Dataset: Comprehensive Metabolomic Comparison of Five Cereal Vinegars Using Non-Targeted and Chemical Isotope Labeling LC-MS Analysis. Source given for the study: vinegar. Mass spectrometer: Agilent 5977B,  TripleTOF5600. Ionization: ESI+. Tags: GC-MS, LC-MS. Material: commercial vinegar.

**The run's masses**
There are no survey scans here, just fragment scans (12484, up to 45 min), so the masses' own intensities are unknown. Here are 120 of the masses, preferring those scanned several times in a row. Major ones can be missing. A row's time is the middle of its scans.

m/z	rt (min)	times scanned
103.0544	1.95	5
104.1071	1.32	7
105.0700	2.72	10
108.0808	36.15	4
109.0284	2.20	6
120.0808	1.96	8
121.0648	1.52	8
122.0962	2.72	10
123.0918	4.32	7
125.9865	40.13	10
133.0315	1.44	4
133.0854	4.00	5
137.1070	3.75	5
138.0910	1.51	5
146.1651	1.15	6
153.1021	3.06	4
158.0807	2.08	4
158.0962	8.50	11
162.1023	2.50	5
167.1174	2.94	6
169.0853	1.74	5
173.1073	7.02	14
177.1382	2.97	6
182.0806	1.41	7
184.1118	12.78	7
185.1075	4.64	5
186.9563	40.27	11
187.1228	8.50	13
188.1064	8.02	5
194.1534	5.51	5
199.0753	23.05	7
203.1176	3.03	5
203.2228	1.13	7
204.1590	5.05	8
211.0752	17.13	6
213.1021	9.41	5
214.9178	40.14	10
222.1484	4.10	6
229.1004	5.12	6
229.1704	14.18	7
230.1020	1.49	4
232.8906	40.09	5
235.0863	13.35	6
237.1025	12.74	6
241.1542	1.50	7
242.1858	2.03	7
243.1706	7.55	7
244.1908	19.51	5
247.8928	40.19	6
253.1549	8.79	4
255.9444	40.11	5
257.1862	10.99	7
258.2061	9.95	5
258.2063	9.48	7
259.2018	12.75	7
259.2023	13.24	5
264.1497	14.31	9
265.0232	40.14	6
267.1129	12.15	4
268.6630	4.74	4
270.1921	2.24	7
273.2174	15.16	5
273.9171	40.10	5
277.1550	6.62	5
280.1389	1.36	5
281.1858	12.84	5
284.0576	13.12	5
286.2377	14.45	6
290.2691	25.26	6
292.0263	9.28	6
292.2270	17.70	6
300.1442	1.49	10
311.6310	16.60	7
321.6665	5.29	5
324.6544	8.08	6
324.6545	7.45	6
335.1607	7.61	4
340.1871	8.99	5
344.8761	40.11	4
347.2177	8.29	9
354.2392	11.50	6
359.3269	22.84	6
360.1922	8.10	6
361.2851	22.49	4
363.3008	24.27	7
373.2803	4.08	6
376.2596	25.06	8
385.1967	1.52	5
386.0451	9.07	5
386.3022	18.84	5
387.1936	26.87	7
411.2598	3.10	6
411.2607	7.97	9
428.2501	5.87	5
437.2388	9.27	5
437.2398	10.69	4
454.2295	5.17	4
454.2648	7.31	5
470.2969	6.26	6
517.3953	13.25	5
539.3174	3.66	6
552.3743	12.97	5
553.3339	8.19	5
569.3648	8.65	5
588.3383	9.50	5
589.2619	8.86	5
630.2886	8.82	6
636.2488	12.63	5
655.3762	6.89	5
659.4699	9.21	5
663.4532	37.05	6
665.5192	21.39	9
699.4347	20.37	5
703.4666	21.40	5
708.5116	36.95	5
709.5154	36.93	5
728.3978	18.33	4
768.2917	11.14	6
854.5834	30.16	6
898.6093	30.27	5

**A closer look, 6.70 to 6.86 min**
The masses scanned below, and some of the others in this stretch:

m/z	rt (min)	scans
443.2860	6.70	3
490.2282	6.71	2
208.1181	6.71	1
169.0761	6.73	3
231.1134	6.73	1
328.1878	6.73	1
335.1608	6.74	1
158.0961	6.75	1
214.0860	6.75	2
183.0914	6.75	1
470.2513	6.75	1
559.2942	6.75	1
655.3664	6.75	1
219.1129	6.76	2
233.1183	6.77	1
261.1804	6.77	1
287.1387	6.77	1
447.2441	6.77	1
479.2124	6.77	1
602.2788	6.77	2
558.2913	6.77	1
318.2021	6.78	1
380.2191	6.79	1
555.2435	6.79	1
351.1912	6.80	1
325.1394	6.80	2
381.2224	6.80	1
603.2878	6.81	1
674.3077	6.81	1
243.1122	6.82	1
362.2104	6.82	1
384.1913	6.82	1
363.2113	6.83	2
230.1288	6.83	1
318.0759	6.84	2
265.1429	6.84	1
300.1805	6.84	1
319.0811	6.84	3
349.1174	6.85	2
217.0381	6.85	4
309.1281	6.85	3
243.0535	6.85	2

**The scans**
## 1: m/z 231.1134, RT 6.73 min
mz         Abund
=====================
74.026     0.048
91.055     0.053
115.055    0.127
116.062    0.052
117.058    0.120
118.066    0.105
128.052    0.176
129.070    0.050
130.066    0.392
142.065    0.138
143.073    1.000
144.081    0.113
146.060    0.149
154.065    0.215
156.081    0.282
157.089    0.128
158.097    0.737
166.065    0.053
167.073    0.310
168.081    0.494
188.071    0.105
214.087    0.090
[M+H]+ of Tetrahydroharman-3-carboxylic acid (C13H14N2O2); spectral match. CC1NC(C(=O)O)Cc2c1[nH]c1ccccc21.
Assigned peaks:
  91.055 = C7H7+
  115.055 = C9H7+
  117.058 = C8H7N+•
  118.066 = C8H8N+
  129.070 = C10H9+
  130.066 = C9H8N+ indolylmethyl (quinolinium)
  142.065 = C10H8N+ (C3H7NO2 lost)
  143.073 = C10H9N+•
  144.081 = C10H10N+ (C3H5NO2 lost)
  146.060 = C9H8NO+ (C4H7NO lost)
  154.065 = C11H8N+ (C2H7NO2 lost)
  156.081 = C11H10N+ (C2H5NO2 lost)
  157.089 = C11H11N+•
  158.097 = C11H12N+ (C2H3NO2 lost)
  167.073 = C12H9N+•
  168.081 = C12H10N+ (CH5NO2 lost)

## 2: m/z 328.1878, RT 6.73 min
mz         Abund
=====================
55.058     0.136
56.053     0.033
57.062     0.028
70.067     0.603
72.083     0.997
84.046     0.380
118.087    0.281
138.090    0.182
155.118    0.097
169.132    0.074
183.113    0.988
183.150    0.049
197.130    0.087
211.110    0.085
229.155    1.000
Ion C15H26N3O5+, likely [M+H]+ of C15H25N3O5; structure open.

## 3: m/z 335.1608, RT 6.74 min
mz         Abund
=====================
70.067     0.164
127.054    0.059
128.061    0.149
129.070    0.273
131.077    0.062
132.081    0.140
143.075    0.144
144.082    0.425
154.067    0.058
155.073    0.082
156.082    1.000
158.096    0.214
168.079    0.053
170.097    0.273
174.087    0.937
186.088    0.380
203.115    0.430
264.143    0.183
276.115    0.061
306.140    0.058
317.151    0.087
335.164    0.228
Losses from the precursor: C8H13NO5 to 132.081. By mass alone: 170.097 C12H12N+, 158.096 C11H12N+, 156.082 C11H10N+, 144.082 C10H10N+, 132.081 C9H10N+, 129.070 C10H9+, 127.054 C10H7+.

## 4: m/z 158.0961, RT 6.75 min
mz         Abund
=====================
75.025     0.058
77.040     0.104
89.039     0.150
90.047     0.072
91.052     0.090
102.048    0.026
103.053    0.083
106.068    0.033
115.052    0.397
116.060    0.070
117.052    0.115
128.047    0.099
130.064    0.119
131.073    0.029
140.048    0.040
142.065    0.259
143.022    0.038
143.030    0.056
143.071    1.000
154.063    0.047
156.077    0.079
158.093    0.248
Best ion formula, uncertain: C11H12N+. Possibly formed in the source.

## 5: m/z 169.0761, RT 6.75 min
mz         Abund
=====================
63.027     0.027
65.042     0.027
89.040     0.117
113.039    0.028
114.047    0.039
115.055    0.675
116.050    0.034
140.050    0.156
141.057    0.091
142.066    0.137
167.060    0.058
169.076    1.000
Ion formula C11H9N2+; adduct and structure open. Confidence 1.00. Class: Indoles and derivatives.
Assigned peaks:
  113.039 = C9H5+ (C2H4N2 lost)
  115.055 = C9H7+ (C2H2N2 lost)
  116.050 = C8H6N+ (C3H3N lost)
  140.050 = C10H6N+ (CH3N lost)
  141.057 = C10H7N+•
  142.066 = C10H8N+ (HCN lost)
  169.076 = precursor

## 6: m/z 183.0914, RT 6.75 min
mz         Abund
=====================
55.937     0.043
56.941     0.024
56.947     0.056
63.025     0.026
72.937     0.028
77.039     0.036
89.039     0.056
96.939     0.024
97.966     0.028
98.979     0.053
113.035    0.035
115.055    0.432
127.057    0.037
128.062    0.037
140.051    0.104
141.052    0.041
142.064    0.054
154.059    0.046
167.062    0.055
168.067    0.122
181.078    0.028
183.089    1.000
Tentative formulas, best first: C12H11N2+ 0.82. If right, neutral C12H10N2, [M+H]+. If C12H11N2+: assigned ions: 115.055 C9H7+, 89.039 C7H5+, 77.039 C6H5+.

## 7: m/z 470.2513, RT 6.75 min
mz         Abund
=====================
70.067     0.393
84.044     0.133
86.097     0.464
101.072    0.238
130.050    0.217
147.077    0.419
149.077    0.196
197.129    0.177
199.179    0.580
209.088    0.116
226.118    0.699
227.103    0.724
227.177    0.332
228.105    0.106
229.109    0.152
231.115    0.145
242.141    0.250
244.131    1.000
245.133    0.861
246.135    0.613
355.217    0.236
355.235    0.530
By mass alone: 130.050 C5H8NO3+, 101.072 C4H9N2O+, 86.097 C5H12N+, 84.044 C4H6NO+.

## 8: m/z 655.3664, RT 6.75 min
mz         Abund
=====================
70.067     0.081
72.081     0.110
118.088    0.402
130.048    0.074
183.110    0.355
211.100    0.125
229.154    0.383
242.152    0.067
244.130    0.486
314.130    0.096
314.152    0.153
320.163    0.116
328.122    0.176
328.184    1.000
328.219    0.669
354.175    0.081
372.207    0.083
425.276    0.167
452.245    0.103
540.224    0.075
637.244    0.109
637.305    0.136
Comes out with scan 2, and the two masses fit one molecule, C15H25N3O5, as [M+H]+ there and [2M+H]+ here. So this ion is probably C30H51N6O10+.
Assigned peaks:
  72.081 = C4H10N+
  183.110 = C4H15N4O4+
  211.100 = C14H13NO+•
  229.154 = C11H21N2O3+
  244.130 = C10H18N3O4+
  328.184 = C10H26N5O7+
  328.219 = C11H30N5O6+
  372.207 = C12H30N5O8+
  452.245 = C27H34NO5+

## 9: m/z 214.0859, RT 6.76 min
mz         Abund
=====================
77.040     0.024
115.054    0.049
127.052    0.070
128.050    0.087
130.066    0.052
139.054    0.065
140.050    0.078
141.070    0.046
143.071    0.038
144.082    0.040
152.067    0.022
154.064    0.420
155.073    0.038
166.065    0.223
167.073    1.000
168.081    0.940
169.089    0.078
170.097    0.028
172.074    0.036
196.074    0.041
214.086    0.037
Elutes with scan 1, and together they fit one molecule, C13H14N2O2, as [M+H]+ there and [M+H-NH3]+ here. So this ion is probably C13H12NO2+.
Assigned peaks:
  115.054 = C9H7+ (C4H5NO2 lost)
  128.050 = C9H6N+ (C4H6O2 lost)
  130.066 = C9H8N+ (C4H4O2 lost)
  139.054 = C11H7+ (C2H5NO2 lost)
  140.050 = C10H6N+ (C3H6O2 lost)
  141.070 = C11H9+ (C2H3NO2 lost)
  154.064 = C11H8N+ (C2H4O2 lost)
  166.065 = C12H8N+ (CH4O2 lost)
  167.073 = C12H9N+•
  168.081 = C12H10N+ (CH2O2 lost)
  214.086 = precursor

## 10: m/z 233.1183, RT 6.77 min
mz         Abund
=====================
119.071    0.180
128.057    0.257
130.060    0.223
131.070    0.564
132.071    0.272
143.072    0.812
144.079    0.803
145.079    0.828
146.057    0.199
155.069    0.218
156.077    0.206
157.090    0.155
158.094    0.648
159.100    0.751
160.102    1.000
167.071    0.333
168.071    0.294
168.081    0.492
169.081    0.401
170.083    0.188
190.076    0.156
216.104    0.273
No annotation.

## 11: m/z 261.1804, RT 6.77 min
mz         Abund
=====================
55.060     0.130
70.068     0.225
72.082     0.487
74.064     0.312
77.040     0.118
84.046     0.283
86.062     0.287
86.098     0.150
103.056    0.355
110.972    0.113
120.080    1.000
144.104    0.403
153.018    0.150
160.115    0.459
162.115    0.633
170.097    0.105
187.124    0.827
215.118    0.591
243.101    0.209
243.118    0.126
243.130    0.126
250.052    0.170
Best ion formula, uncertain: C12H25N2O4+. Much of the strong signal is not assigned to this ion.

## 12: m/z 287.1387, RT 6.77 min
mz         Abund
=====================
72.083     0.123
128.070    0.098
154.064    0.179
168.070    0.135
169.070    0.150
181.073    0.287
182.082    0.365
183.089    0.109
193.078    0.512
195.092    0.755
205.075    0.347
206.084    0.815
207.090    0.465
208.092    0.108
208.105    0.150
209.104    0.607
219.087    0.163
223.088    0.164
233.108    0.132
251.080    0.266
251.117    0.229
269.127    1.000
Ion C16H19N2O3+; neutral C16H18N2O3, RDBE 9; structure open.
Assigned peaks:
  128.070 = C6H10NO2+
  154.064 = C11H8N+
  181.073 = C9H11NO3+•
  182.082 = C9H12NO3+
  183.089 = C9H13NO3+•
  193.078 = C13H9N2+
  195.092 = C13H11N2+ (C3H8O3 lost)
  205.075 = C14H9N2+
  206.084 = C14H10N2+•
  207.090 = C14H11N2+
  209.104 = C11H15NO3+•
  219.087 = C12H13NO3+•
  233.108 = C16H13N2+ (3 H2O lost)
  251.117 = C16H15N2O+ (2 H2O lost)
  269.127 = C16H17N2O2+ (H2O lost)

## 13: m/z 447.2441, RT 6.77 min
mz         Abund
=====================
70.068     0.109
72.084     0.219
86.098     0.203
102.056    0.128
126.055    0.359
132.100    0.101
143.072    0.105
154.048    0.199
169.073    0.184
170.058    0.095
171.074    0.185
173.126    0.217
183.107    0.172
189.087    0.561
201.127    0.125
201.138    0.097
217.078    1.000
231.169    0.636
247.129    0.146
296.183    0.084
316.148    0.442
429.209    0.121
By mass alone: 102.056 C4H8NO2+.

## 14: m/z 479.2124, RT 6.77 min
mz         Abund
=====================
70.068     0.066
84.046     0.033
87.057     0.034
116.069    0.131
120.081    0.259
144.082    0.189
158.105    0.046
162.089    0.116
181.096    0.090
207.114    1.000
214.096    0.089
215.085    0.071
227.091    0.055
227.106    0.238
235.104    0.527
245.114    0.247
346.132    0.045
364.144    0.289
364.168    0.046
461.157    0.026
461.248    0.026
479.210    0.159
By mass alone: 144.082 C10H10N+, 120.081 C8H10N+.

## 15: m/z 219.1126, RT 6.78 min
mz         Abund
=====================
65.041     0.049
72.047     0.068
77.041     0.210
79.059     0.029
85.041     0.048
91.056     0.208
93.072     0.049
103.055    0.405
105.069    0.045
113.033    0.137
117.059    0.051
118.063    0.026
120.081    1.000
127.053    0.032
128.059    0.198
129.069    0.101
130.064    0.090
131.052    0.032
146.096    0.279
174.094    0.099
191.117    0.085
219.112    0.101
Ion C12H15N2O2+, likely [M+H]+ of C12H14N2O2; structure open. Confidence 0.95. Class: Carboxylic acids and derivatives.
Structure candidates for C12H14N2O2 [M+H]+, most likely first:
  Cyclo(L-Phe-Ala), CC1NC(=O)C(Cc2ccccc2)NC1=O, p=35%
  not listed, p=65%
Assigned peaks:
  103.055 = C8H7+
  105.069 = C8H9+
  120.081 = C8H10N+ (C4H5NO2 lost)
  129.069 = C10H9+ (C2H6N2O2 lost)
  130.064 = C9H8N+ (C3H7NO2 lost)
  146.096 = C10H12N+ (C2H3NO2 lost)
  191.117 = C11H15N2O+ (CO lost)
  219.112 = precursor

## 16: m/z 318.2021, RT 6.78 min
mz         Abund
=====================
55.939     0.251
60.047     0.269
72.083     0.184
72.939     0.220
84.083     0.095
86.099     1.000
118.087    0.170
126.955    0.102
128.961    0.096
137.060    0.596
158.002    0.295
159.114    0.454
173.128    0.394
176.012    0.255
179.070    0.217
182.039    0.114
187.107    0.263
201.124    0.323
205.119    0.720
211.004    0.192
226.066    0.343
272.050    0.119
Best ion formula, uncertain: C14H28N3O5+. Much of the strong signal is not assigned to this ion.

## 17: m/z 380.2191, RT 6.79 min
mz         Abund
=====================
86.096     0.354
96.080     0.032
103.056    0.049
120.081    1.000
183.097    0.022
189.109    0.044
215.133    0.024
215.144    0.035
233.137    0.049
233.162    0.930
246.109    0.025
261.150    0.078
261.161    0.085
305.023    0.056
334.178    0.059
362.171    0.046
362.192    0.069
Ion C19H30N3O5+, likely [M+H]+ of C19H29N3O5; structure open. Confidence 0.96.
Structure candidates for C19H29N3O5 [M+H]+, most likely first:
  Ile-Phe-Thr, CCC(C)C(N)C(=O)NC(Cc1ccccc1)C(=O)NC(C(=O)O)C(C)O, p=22%
  Leu-Phe-Thr, CC(C)CC(N)C(=O)NC(Cc1ccccc1)C(=O)NC(C(=O)O)C(C)O, p=19%
  not listed, p=59%
Assigned peaks:
  86.096 = C5H12N+
  120.081 = C8H10N+
  261.150 = C16H21O3+
  261.161 = C15H21N2O2+

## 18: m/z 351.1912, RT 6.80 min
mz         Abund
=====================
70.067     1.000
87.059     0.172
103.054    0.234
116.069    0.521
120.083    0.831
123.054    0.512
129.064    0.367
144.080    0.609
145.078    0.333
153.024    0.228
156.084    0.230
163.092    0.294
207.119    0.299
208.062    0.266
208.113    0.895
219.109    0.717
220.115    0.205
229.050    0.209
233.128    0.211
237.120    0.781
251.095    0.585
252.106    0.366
By mass alone: 103.054 C8H7+.

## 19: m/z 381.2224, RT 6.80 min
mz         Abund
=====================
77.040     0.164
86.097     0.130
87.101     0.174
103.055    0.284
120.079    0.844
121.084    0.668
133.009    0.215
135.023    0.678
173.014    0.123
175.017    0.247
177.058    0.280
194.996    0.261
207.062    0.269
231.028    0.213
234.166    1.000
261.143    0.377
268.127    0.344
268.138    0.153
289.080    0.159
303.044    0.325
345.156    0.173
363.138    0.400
Best ion formula, uncertain: C19H30N3O5+. The selected precursor is its M+1 isotope peak.

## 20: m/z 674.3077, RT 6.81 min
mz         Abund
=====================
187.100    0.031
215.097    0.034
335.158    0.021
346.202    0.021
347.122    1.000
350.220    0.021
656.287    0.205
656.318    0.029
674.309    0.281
Tentative formulas, best first: C38H48N3O4S2+ 0.15.

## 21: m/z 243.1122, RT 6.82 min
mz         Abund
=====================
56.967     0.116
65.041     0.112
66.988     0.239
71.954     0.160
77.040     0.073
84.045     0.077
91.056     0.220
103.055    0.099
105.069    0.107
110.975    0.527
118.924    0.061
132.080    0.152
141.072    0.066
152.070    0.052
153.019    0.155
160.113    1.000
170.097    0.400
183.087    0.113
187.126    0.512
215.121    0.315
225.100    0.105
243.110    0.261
Ion C14H15N2O2+, likely [M+H]+ of C14H14N2O2; structure open.

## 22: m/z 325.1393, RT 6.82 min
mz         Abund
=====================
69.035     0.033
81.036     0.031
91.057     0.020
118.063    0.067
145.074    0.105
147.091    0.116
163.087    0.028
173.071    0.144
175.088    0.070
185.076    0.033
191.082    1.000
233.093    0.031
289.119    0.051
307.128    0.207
[M+H]+ of C15H20N2O6, probably Quinoxalinedione + 2Methyl +, Cc1cc2[nH]c(=O)c(=O)n(CC(O)C(O)C(O)CO)c2cc1C. Confidence 0.76. Class: Diazanaphthalenes.
Structure candidates for C15H20N2O6 [M+H]+, most likely first:
  Quinoxalinedione + 2Methyl +, Cc1cc2[nH]c(=O)c(=O)n(CC(O)C(O)C(O)CO)c2cc1C, p=76%
  Cc1cc2[nH]c(=O)c(=O)[nH]c2c(CC(O)C(O)C(O)CO)c1C, p=5%
  not listed, p=19%
Assigned peaks:
  147.091 = C9H11N2+
  173.071 = C10H9N2O+
  191.082 = C10H11N2O2+
  289.119 = C15H17N2O4+ (2 H2O lost)
  307.128 = C15H19N2O5+ (H2O lost)

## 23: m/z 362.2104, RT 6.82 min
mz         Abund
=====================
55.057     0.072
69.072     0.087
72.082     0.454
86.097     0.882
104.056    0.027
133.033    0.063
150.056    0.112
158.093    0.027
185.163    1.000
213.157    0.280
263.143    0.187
Best ion formula, uncertain: C16H32N3O4S+. This scan alone may not settle the call.

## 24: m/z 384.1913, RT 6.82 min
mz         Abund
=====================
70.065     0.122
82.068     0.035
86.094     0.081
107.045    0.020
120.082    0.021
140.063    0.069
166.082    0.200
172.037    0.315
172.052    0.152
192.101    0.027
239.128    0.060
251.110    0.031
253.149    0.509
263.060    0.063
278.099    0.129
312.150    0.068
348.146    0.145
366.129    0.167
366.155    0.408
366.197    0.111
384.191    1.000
Best ion formula, uncertain: C16H31N3NaO4S+. Another ion of the same compound would help confirm this. Confidence 0.67.
Assigned peaks:
  70.065 = C4H8N+
  120.082 = C8H10N+
  166.082 = C4H12N3O4+
  239.128 = C13H19O4+
  251.110 = C14H19O2S+
  384.191 = precursor

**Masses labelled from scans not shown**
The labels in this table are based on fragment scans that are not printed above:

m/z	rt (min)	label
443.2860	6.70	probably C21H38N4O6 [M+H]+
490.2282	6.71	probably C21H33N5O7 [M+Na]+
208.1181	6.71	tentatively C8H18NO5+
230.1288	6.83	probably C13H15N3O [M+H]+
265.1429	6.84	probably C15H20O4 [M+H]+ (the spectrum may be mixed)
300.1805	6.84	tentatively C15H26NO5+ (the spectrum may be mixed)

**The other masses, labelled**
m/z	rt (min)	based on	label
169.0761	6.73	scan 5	C11H9N2+
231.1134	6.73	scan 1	putatively Tetrahydroharman-3-carboxylic acid, C13H14N2O2 [M+H]+
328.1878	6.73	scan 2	probably C15H25N3O5 [M+H]+
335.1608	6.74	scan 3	unlabelled
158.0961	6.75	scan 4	tentatively C11H12N+
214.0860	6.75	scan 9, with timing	probably [M+H-NH3]+ of the molecule that gives 231.1134 (putatively Tetrahydroharman-3-carboxylic acid)
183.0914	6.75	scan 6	unlabelled
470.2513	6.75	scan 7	unlabelled
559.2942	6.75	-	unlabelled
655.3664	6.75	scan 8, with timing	probably [2M+H]+ of the molecule that gives 328.1878 (C15H25N3O5)
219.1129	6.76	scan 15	probably C12H14N2O2 [M+H]+
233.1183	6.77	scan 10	unlabelled
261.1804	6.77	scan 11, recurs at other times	tentatively C12H25N2O4+ (the spectrum may be mixed) (perhaps background, or a peak's tail)
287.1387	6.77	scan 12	C16H19N2O3+
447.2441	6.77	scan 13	unlabelled
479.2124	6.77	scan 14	unlabelled
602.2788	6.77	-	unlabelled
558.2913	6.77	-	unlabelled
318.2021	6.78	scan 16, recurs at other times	tentatively C14H28N3O5+ (the spectrum may be mixed) (perhaps background, or a peak's tail)
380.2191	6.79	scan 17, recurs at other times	probably C19H29N3O5 [M+H]+ (perhaps background, or a peak's tail)
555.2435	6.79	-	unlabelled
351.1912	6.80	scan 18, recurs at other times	unlabelled (perhaps background, or a peak's tail)
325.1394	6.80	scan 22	likely Quinoxalinedione + 2Methyl +, C15H20N2O6 [M+H]+
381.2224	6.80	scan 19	perhaps an isotope peak of C19H30N3O5+
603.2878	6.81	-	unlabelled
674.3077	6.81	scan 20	unlabelled
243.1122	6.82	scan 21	probably C14H14N2O2 [M+H]+
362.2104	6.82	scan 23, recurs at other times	tentatively C16H32N3O4S+ (perhaps background, or a peak's tail)
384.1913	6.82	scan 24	tentatively C16H31N3NaO4S+
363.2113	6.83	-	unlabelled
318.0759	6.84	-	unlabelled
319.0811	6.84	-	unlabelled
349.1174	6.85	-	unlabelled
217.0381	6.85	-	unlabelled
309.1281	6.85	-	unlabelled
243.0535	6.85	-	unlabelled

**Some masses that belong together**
- At 6.73 min, 2 masses probably come from one molecule, putatively Tetrahydroharman-3-carboxylic acid (C13H14N2O2): 231.1134 [M+H]+ and 214.0860 [M+H-NH3]+.
- At 6.73 min, 2 masses probably come from one molecule, C15H25N3O5: 328.1878 [M+H]+ and 655.3664 [2M+H]+.